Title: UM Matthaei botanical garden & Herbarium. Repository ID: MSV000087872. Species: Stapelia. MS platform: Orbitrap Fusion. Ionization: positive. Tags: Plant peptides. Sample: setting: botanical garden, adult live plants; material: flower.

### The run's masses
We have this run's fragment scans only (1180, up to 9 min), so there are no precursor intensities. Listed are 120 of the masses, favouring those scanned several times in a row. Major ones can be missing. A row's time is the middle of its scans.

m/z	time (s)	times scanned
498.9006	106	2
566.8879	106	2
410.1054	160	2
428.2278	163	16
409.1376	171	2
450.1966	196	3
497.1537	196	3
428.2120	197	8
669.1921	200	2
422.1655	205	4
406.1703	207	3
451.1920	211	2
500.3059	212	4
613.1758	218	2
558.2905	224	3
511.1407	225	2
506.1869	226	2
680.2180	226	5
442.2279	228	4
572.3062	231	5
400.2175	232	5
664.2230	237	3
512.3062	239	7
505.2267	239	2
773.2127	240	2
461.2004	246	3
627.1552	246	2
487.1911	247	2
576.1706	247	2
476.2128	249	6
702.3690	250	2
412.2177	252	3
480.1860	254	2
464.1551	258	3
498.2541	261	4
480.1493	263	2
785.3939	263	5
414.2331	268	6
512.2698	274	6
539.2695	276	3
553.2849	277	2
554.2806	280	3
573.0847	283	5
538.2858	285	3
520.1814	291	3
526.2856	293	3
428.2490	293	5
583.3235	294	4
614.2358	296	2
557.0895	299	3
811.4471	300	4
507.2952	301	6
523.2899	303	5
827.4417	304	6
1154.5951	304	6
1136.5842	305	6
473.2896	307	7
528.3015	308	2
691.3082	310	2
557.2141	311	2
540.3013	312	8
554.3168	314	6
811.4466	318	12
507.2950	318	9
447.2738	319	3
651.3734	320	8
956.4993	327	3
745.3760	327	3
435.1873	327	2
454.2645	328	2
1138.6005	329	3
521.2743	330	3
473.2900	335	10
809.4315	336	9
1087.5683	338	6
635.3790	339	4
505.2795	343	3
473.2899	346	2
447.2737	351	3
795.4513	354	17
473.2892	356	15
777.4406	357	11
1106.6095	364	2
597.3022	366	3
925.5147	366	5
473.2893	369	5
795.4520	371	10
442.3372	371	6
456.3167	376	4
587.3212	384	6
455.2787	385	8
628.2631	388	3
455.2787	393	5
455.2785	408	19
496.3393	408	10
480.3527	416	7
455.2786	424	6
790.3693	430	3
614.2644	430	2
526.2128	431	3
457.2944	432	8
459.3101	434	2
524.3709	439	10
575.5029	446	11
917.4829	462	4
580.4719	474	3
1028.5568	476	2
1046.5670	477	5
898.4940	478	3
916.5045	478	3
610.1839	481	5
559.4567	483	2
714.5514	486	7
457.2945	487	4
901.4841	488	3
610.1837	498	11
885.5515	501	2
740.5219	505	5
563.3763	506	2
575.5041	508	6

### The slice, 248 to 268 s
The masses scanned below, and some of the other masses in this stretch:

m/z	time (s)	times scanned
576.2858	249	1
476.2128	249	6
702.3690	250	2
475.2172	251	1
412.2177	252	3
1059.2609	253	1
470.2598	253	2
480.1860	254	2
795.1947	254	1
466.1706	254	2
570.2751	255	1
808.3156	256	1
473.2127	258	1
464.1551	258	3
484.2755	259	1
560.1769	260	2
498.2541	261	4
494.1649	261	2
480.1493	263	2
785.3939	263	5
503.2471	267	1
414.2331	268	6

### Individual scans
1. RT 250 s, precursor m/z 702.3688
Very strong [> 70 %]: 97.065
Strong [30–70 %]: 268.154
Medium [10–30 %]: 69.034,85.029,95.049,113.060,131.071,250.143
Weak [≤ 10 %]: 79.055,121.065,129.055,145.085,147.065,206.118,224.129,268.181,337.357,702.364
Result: Ion formula probably C34H56NO14+. (p = 0.67).
Fragment ions:
- 702.364 C34H56NO14+ precursor
- 268.154 C14H22NO4+
- 250.143 C14H20NO3+
- 224.129 C12H18NO3+
- 206.118 C12H16NO2+
- 147.065 C6H11O4+
- 145.085 C7H13O3+
- 131.071 C6H11O3+
- 129.055 C6H9O3+
- 121.065 C8H9O+
- 113.060 C6H9O2+
- 97.065 C6H9O+
- 95.049 C6H7O+
- 85.029 C4H5O2+
- 69.034 C4H5O+

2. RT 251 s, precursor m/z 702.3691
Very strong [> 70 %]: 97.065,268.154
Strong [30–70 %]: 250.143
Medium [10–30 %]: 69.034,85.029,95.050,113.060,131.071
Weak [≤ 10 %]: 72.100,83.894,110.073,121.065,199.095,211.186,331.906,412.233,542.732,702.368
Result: Ion formula probably C34H56NO14+. (p = 0.67).
Fragment ions:
- 702.368 C34H56NO14+ precursor
- 412.233 C21H34NO7+
- 268.154 C14H22NO4+
- 250.143 C14H20NO3+
- 131.071 C6H11O3+
- 121.065 C8H9O+
- 113.060 C6H9O2+
- 97.065 C6H9O+
- 95.050 C6H7O+
- 85.029 C4H5O2+
- 69.034 C4H5O+

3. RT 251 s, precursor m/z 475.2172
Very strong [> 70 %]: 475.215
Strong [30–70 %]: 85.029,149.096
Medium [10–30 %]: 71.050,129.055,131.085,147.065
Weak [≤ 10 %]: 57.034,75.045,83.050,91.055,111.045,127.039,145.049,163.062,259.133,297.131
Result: C20H36NaO11+; most likely C20H36O11 as [M+Na]+. No structure assigned. This ion alone may not settle the call. (p = 0.83).
Fragment ions:
- 475.215 C20H36NaO11+ precursor
- 297.131 C13H22NaO6+ (C7H14O5 lost)
- 259.133 C16H19O3+
- 149.096 C10H13O+
- 147.065 C6H11O4+
- 145.049 C6H9O4+
- 131.085 C10H11+
- 129.055 C6H9O3+
- 127.039 C6H7O3+
- 111.045 C6H7O2+
- 91.055 C7H7+
- 85.029 C4H5O2+
- 83.050 C5H7O+
- 75.045 C3H7O2+
- 71.050 C4H7O+

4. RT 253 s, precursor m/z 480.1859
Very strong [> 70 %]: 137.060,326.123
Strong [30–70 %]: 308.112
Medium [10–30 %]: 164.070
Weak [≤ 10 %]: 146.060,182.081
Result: The ion is C23H30NO10+. (p = 0.97).
Fragment ions:
- 326.123 C15H20NO7+ (C8H10O3 lost)
- 308.112 C15H18NO6+ (C8H12O4 lost)
- 164.070 C9H10NO2+
- 137.060 C8H9O2+

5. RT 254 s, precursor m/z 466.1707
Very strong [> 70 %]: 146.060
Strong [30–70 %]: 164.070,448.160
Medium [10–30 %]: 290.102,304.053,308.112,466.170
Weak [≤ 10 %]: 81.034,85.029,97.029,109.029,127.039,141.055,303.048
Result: Ion formula probably C22H28NO10+. This ion alone may not settle the call. (p = 0.52).
Fragment ions:
- 466.170 C22H28NO10+ precursor
- 448.160 C22H26NO9+ (H2O lost)
- 308.112 C15H18NO6+ (C7H10O4 lost)
- 290.102 C15H16NO5+ (C7H12O5 lost)
- 164.070 C9H10NO2+
- 146.060 C9H8NO+
- 109.029 C6H5O2+

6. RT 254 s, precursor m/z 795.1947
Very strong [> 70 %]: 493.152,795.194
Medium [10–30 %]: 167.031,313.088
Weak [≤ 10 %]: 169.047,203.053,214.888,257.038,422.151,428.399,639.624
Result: [M+Na]+ of C33H40O21; a weak lead is CC1OC(Oc2c(-c3ccc(O)c(O)c3)oc3cc(O)cc(O)c3c2=O)C(O)C(O)C1OC1OC(COC2OC(CO)C(O)C(O)C2O)C(O)C(O)C1O or something close to it. (p = 0.52). Likely class: Flavonoids.
Fragment ions:
- 795.194 C33H40NaO21+ precursor
- 203.053 C6H12NaO6+
- 169.047 C6H10NaO4+
- 167.031 C6H8NaO4+

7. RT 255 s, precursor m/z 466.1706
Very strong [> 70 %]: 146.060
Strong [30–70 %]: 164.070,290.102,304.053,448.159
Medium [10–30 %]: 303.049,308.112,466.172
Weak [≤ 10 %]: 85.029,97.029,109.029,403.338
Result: Ion formula probably C22H28NO10+. This ion alone may not settle the call. (p = 0.60).
Fragment ions:
- 466.172 C22H28NO10+ precursor
- 448.159 C22H26NO9+ (H2O lost)
- 308.112 C15H18NO6+ (C7H10O4 lost)
- 303.049 C15H11O7+ (C7H17NO3 lost)
- 290.102 C15H16NO5+ (C7H12O5 lost)
- 164.070 C9H10NO2+
- 146.060 C9H8NO+
- 109.029 C6H5O2+
- 97.029 C5H5O2+
- 85.029 C4H5O2+

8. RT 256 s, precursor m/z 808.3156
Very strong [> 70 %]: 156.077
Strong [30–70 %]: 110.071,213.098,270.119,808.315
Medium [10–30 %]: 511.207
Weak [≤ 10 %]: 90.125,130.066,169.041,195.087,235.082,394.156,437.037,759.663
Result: Small ions: 156.077 C6H10N3O2+, 130.066 C9H8N+, 110.071 C5H8N3+. Commonly read as 110.071 (histidine immonium), though other structures fit.

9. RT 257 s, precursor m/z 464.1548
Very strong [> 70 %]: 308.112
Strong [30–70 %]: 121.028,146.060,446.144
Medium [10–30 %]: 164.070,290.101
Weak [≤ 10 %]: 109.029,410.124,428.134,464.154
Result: Ion formula probably C22H26NO10+. (p = 0.78).
Fragment ions:
- 464.154 C22H26NO10+ precursor
- 446.144 C22H24NO9+ (H2O lost)
- 428.134 C22H22NO8+ (2 H2O lost)
- 308.112 C15H18NO6+ (C7H8O4 lost)
- 290.101 C15H16NO5+ (C7H10O5 lost)
- 164.070 C9H10NO2+
- 146.060 C9H8NO+
- 121.028 C7H5O2+

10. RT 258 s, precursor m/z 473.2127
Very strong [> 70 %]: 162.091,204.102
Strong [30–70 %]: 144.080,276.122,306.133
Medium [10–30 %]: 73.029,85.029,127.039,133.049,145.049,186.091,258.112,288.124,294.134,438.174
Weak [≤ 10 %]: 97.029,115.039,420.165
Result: C21H33N2O10+; most likely C21H29NO10 as [M+NH4]+. No structure assigned. (p = 0.96).
Fragment ions:
- 438.174 C21H28NO9+ (H2O + NH3 lost)
- 420.165 C21H26NO8+ (2 H2O + NH3 lost)
- 306.133 C16H20NO5+ (C5H13NO5 lost)
- 294.134 C15H20NO5+ (C6H13NO5 lost)
- 276.122 C15H18NO4+ (C6H15NO6 lost)
- 258.112 C15H16NO3+
- 204.102 C12H14NO2+
- 186.091 C12H12NO+
- 162.091 C10H12NO+
- 145.049 C6H9O4+
- 144.080 C10H10N+
- 133.049 C5H9O4+
- 127.039 C6H7O3+
- 115.039 C5H7O3+
- 97.029 C5H5O2+
- 85.029 C4H5O2+
- 73.029 C3H5O2+

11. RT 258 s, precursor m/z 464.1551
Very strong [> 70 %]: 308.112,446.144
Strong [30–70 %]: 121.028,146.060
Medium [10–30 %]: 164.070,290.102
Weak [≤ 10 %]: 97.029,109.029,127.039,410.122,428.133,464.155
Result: Ion formula probably C22H26NO10+. (p = 0.78).
Fragment ions:
- 464.155 C22H26NO10+ precursor
- 446.144 C22H24NO9+ (H2O lost)
- 428.133 C22H22NO8+ (2 H2O lost)
- 308.112 C15H18NO6+ (C7H8O4 lost)
- 290.102 C15H16NO5+ (C7H10O5 lost)
- 164.070 C9H10NO2+
- 146.060 C9H8NO+
- 121.028 C7H5O2+

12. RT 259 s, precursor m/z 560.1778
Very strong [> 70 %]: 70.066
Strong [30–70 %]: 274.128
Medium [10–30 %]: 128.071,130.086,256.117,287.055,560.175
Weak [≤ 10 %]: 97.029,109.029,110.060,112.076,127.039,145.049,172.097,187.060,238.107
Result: Ion formula probably C27H30NO12+. This scan alone may not settle the call. (p = 0.62).
Fragment ions:
- 560.175 C27H30NO12+ precursor
- 287.055 C15H11O6+
- 274.128 C12H20NO6+
- 256.117 C12H18NO5+
- 238.107 C12H16NO4+
- 187.060 C8H11O5+
- 130.086 C6H12NO2+
- 128.071 C6H10NO2+
- 127.039 C6H7O3+
- 112.076 C6H10NO+
- 110.060 C6H8NO+
- 109.029 C6H5O2+
- 70.066 C4H8N+

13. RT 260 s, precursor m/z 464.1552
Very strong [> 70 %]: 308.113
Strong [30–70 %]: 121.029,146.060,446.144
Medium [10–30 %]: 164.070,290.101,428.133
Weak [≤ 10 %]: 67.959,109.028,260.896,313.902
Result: Ion formula probably C22H26NO10+. (p = 0.78).
Fragment ions:
- 446.144 C22H24NO9+ (H2O lost)
- 428.133 C22H22NO8+ (2 H2O lost)
- 308.113 C15H18NO6+ (C7H8O4 lost)
- 290.101 C12H18O8+•
- 164.070 C9H10NO2+
- 146.060 C9H8NO+
- 121.029 C7H5O2+
- 109.028 C6H5O2+

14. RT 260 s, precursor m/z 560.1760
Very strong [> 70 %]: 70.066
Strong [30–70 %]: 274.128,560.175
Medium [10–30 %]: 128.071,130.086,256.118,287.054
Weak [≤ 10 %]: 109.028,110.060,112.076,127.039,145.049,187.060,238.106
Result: The ion is C27H30NO12+. This scan alone may not settle the call. (p = 0.91).
Fragment ions:
- 560.175 C27H30NO12+ precursor
- 287.054 C15H11O6+
- 274.128 C12H20NO6+
- 256.118 C12H18NO5+
- 187.060 C8H11O5+
- 130.086 C6H12NO2+
- 128.071 C6H10NO2+
- 127.039 C6H7O3+
- 112.076 C6H10NO+
- 110.060 C6H8NO+
- 109.028 C6H5O2+
- 70.066 C4H8N+

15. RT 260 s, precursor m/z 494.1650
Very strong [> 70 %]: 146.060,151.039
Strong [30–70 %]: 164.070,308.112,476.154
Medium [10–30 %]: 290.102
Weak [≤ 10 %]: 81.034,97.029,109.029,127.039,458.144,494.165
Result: C23H28NO11+; most likely C23H27NO11 as [M+H]+. No structure assigned. (p = 0.86).
Fragment ions:
- 494.165 C23H28NO11+ precursor
- 476.154 C23H26NO10+ (H2O lost)
- 308.112 C15H18NO6+ (C8H10O5 lost)
- 290.102 C15H16NO5+
- 164.070 C9H10NO2+
- 151.039 C8H7O3+
- 146.060 C9H8NO+

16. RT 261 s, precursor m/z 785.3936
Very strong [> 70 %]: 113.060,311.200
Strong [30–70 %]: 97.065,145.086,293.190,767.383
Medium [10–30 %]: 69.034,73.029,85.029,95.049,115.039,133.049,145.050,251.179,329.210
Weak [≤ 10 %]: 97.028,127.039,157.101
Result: C39H61O16+; most likely C39H60O16 as [M+H]+. No structure assigned. (p = 0.97).
Fragment ions:
- 767.383 C39H59O15+ (H2O lost)
- 329.210 C21H29O3+
- 311.200 C21H27O2+
- 293.190 C21H25O+
- 251.179 C19H23+
- 157.101 C12H13+
- 145.086 C7H13O3+
- 145.050 C6H9O4+
- 133.049 C5H9O4+
- 127.039 C6H7O3+
- 115.039 C5H7O3+
- 113.060 C6H9O2+
- 97.065 C6H9O+
- 97.028 C5H5O2+
- 95.049 C6H7O+
- 85.029 C4H5O2+
- 73.029 C3H5O2+
- 69.034 C4H5O+

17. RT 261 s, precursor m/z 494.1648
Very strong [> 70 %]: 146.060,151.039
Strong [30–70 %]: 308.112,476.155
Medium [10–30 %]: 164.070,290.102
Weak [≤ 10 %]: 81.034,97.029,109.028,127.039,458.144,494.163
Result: C23H28NO11+; most likely C23H27NO11 as [M+H]+. No structure assigned. (p = 0.86).
Fragment ions:
- 494.163 C23H28NO11+ precursor
- 476.155 C23H26NO10+ (H2O lost)
- 458.144 C23H24NO9+ (2 H2O lost)
- 308.112 C15H18NO6+ (C8H10O5 lost)
- 290.102 C15H16NO5+
- 164.070 C9H10NO2+
- 151.039 C8H7O3+
- 146.060 C9H8NO+

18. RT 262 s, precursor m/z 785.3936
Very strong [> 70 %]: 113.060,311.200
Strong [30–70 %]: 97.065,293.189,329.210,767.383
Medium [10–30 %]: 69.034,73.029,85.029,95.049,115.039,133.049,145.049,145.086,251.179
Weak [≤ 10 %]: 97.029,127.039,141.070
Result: C39H61O16+; most likely C39H60O16 as [M+H]+. No structure assigned. (p = 0.97).
Fragment ions:
- 767.383 C39H59O15+ (H2O lost)
- 329.210 C21H29O3+
- 311.200 C21H27O2+
- 293.189 C21H25O+
- 251.179 C19H23+
- 145.086 C7H13O3+
- 145.049 C6H9O4+
- 141.070 C11H9+
- 133.049 C5H9O4+
- 127.039 C6H7O3+
- 115.039 C5H7O3+
- 113.060 C6H9O2+
- 97.065 C6H9O+
- 97.029 C5H5O2+
- 95.049 C6H7O+
- 85.029 C4H5O2+
- 73.029 C3H5O2+
- 69.034 C4H5O+

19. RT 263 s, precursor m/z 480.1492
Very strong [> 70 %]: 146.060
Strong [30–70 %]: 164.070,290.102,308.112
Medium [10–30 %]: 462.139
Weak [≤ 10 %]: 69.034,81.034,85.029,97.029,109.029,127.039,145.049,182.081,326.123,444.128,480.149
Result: C22H26NO11+; most likely C22H25NO11 as [M+H]+. No structure assigned. (p = 0.77).
Fragment ions:
- 480.149 C22H26NO11+ precursor
- 462.139 C22H24NO10+ (H2O lost)
- 444.128 C22H22NO9+ (2 H2O lost)
- 326.123 C15H20NO7+ (C7H6O4 lost)
- 308.112 C15H18NO6+ (C7H8O5 lost)
- 290.102 C15H16NO5+ (C7H10O6 lost)
- 164.070 C9H10NO2+
- 146.060 C9H8NO+
- 127.039 C6H7O3+
- 109.029 C6H5O2+
- 97.029 C5H5O2+
- 81.034 C5H5O+

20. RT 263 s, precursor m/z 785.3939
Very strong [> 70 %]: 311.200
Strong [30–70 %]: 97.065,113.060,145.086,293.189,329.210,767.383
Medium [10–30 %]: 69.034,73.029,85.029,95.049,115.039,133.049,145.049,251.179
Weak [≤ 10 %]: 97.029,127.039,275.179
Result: C39H61O16+; most likely C39H60O16 as [M+H]+. No structure assigned. (p = 0.97). Likely class: Steroids and steroid derivatives.
Fragment ions:
- 767.383 C39H59O15+ (H2O lost)
- 329.210 C21H29O3+
- 311.200 C21H27O2+
- 293.189 C21H25O+
- 275.179 C21H23+
- 251.179 C19H23+
- 145.086 C7H13O3+
- 145.049 C6H9O4+
- 133.049 C5H9O4+
- 127.039 C6H7O3+
- 115.039 C5H7O3+
- 113.060 C6H9O2+
- 97.065 C6H9O+
- 97.029 C5H5O2+
- 95.049 C6H7O+
- 85.029 C4H5O2+
- 73.029 C3H5O2+
- 69.034 C4H5O+

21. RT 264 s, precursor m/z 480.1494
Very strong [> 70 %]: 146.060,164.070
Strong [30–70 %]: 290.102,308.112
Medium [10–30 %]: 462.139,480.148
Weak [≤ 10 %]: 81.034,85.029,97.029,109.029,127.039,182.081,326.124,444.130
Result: C22H26NO11+; most likely C22H25NO11 as [M+H]+. No structure assigned. (p = 0.77).
Fragment ions:
- 480.148 C22H26NO11+ precursor
- 462.139 C22H24NO10+ (H2O lost)
- 444.130 C22H22NO9+ (2 H2O lost)
- 326.124 C15H20NO7+ (C7H6O4 lost)
- 308.112 C15H18NO6+ (C7H8O5 lost)
- 290.102 C15H16NO5+ (C7H10O6 lost)
- 182.081 C9H12NO3+
- 164.070 C9H10NO2+
- 146.060 C9H8NO+
- 127.039 C6H7O3+
- 109.029 C6H5O2+
- 97.029 C5H5O2+
- 81.034 C5H5O+

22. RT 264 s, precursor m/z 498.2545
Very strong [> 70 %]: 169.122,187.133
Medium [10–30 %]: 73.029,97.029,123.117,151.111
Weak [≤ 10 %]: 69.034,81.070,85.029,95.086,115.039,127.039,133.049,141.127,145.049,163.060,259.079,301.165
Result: C21H40NO12+; most likely C21H36O12 as [M+NH4]+. No structure assigned. (p = 0.99).
Fragment ions:
- 187.133 C10H19O3+
- 169.122 C10H17O2+
- 151.111 C10H15O+
- 145.049 C6H9O4+
- 141.127 C9H17O+
- 133.049 C5H9O4+
- 127.039 C6H7O3+
- 123.117 C9H15+
- 115.039 C5H7O3+
- 97.029 C5H5O2+
- 85.029 C4H5O2+
- 81.070 C6H9+
- 73.029 C3H5O2+

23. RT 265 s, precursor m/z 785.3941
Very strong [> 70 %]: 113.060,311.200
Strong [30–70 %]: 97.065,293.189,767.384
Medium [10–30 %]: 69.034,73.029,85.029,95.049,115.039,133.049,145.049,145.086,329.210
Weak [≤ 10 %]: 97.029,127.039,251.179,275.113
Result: C39H61O16+; most likely C39H60O16 as [M+H]+. No structure assigned. (p = 0.97).
Fragment ions:
- 767.384 C39H59O15+ (H2O lost)
- 329.210 C21H29O3+
- 311.200 C21H27O2+
- 293.189 C21H25O+
- 275.113 C12H19O7+
- 251.179 C19H23+
- 145.086 C7H13O3+
- 145.049 C6H9O4+
- 133.049 C5H9O4+
- 127.039 C6H7O3+
- 115.039 C5H7O3+
- 113.060 C6H9O2+
- 97.065 C6H9O+
- 97.029 C5H5O2+
- 95.049 C6H7O+
- 85.029 C4H5O2+
- 73.029 C3H5O2+
- 69.034 C4H5O+

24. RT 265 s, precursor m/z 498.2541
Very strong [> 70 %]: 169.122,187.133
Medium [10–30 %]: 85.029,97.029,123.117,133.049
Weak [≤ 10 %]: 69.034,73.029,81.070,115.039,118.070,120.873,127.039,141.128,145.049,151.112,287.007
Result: C21H40NO12+; most likely C21H36O12 as [M+NH4]+. No structure assigned. (p = 0.99).
Fragment ions:
- 187.133 C10H19O3+
- 169.122 C10H17O2+
- 151.112 C10H15O+
- 145.049 C6H9O4+
- 141.128 C9H17O+
- 133.049 C5H9O4+
- 127.039 C6H7O3+
- 123.117 C9H15+
- 115.039 C5H7O3+
- 97.029 C5H5O2+
- 85.029 C4H5O2+
- 81.070 C6H9+
- 73.029 C3H5O2+
- 69.034 C4H5O+

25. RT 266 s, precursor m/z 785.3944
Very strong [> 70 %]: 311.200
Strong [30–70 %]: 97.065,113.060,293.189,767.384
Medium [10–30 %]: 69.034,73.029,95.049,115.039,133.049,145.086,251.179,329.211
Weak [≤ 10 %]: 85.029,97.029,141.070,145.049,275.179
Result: C39H61O16+; most likely C39H60O16 as [M+H]+. No structure assigned. (p = 0.96).
Fragment ions:
- 767.384 C39H59O15+ (H2O lost)
- 329.211 C21H29O3+
- 311.200 C21H27O2+
- 293.189 C21H25O+
- 275.179 C21H23+
- 251.179 C19H23+
- 145.086 C7H13O3+
- 145.049 C6H9O4+
- 141.070 C11H9+
- 133.049 C5H9O4+
- 115.039 C5H7O3+
- 113.060 C6H9O2+
- 97.065 C6H9O+
- 97.029 C5H5O2+
- 95.049 C6H7O+
- 85.029 C4H5O2+
- 73.029 C3H5O2+
- 69.034 C4H5O+

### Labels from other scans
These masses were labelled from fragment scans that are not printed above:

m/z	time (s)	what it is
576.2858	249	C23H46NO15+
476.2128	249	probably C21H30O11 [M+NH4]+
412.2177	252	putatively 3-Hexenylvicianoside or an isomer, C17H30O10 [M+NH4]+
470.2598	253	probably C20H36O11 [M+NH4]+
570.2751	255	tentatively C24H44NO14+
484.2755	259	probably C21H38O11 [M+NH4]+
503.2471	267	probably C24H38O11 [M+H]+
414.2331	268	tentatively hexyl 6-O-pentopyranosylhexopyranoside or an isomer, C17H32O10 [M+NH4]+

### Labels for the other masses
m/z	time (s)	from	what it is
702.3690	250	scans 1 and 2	tentatively C34H56NO14+
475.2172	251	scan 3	probably C20H36O11 [M+Na]+
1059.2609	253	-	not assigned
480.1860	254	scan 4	C23H30NO10+
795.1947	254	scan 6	tentatively CC1OC(Oc2c(-c3ccc(O)c(O)c3)oc3cc(O)cc(O)c3c2=O)C(O)C(O)C1OC1OC(COC2OC(CO)C(O)C(O)C2O)C(O)C(O)C1O or an isomer, C33H40O21 [M+Na]+
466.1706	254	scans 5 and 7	tentatively C22H28NO10+
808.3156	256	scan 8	not assigned
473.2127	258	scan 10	probably C21H29NO10 [M+NH4]+
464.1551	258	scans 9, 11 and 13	tentatively C22H26NO10+
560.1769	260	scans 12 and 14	tentatively C27H30NO12+
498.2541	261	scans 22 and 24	probably C21H36O12 [M+NH4]+
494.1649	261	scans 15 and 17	probably C23H27NO11 [M+H]+
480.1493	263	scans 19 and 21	probably C22H25NO11 [M+H]+
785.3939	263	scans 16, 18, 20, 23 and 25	probably C39H60O16 [M+H]+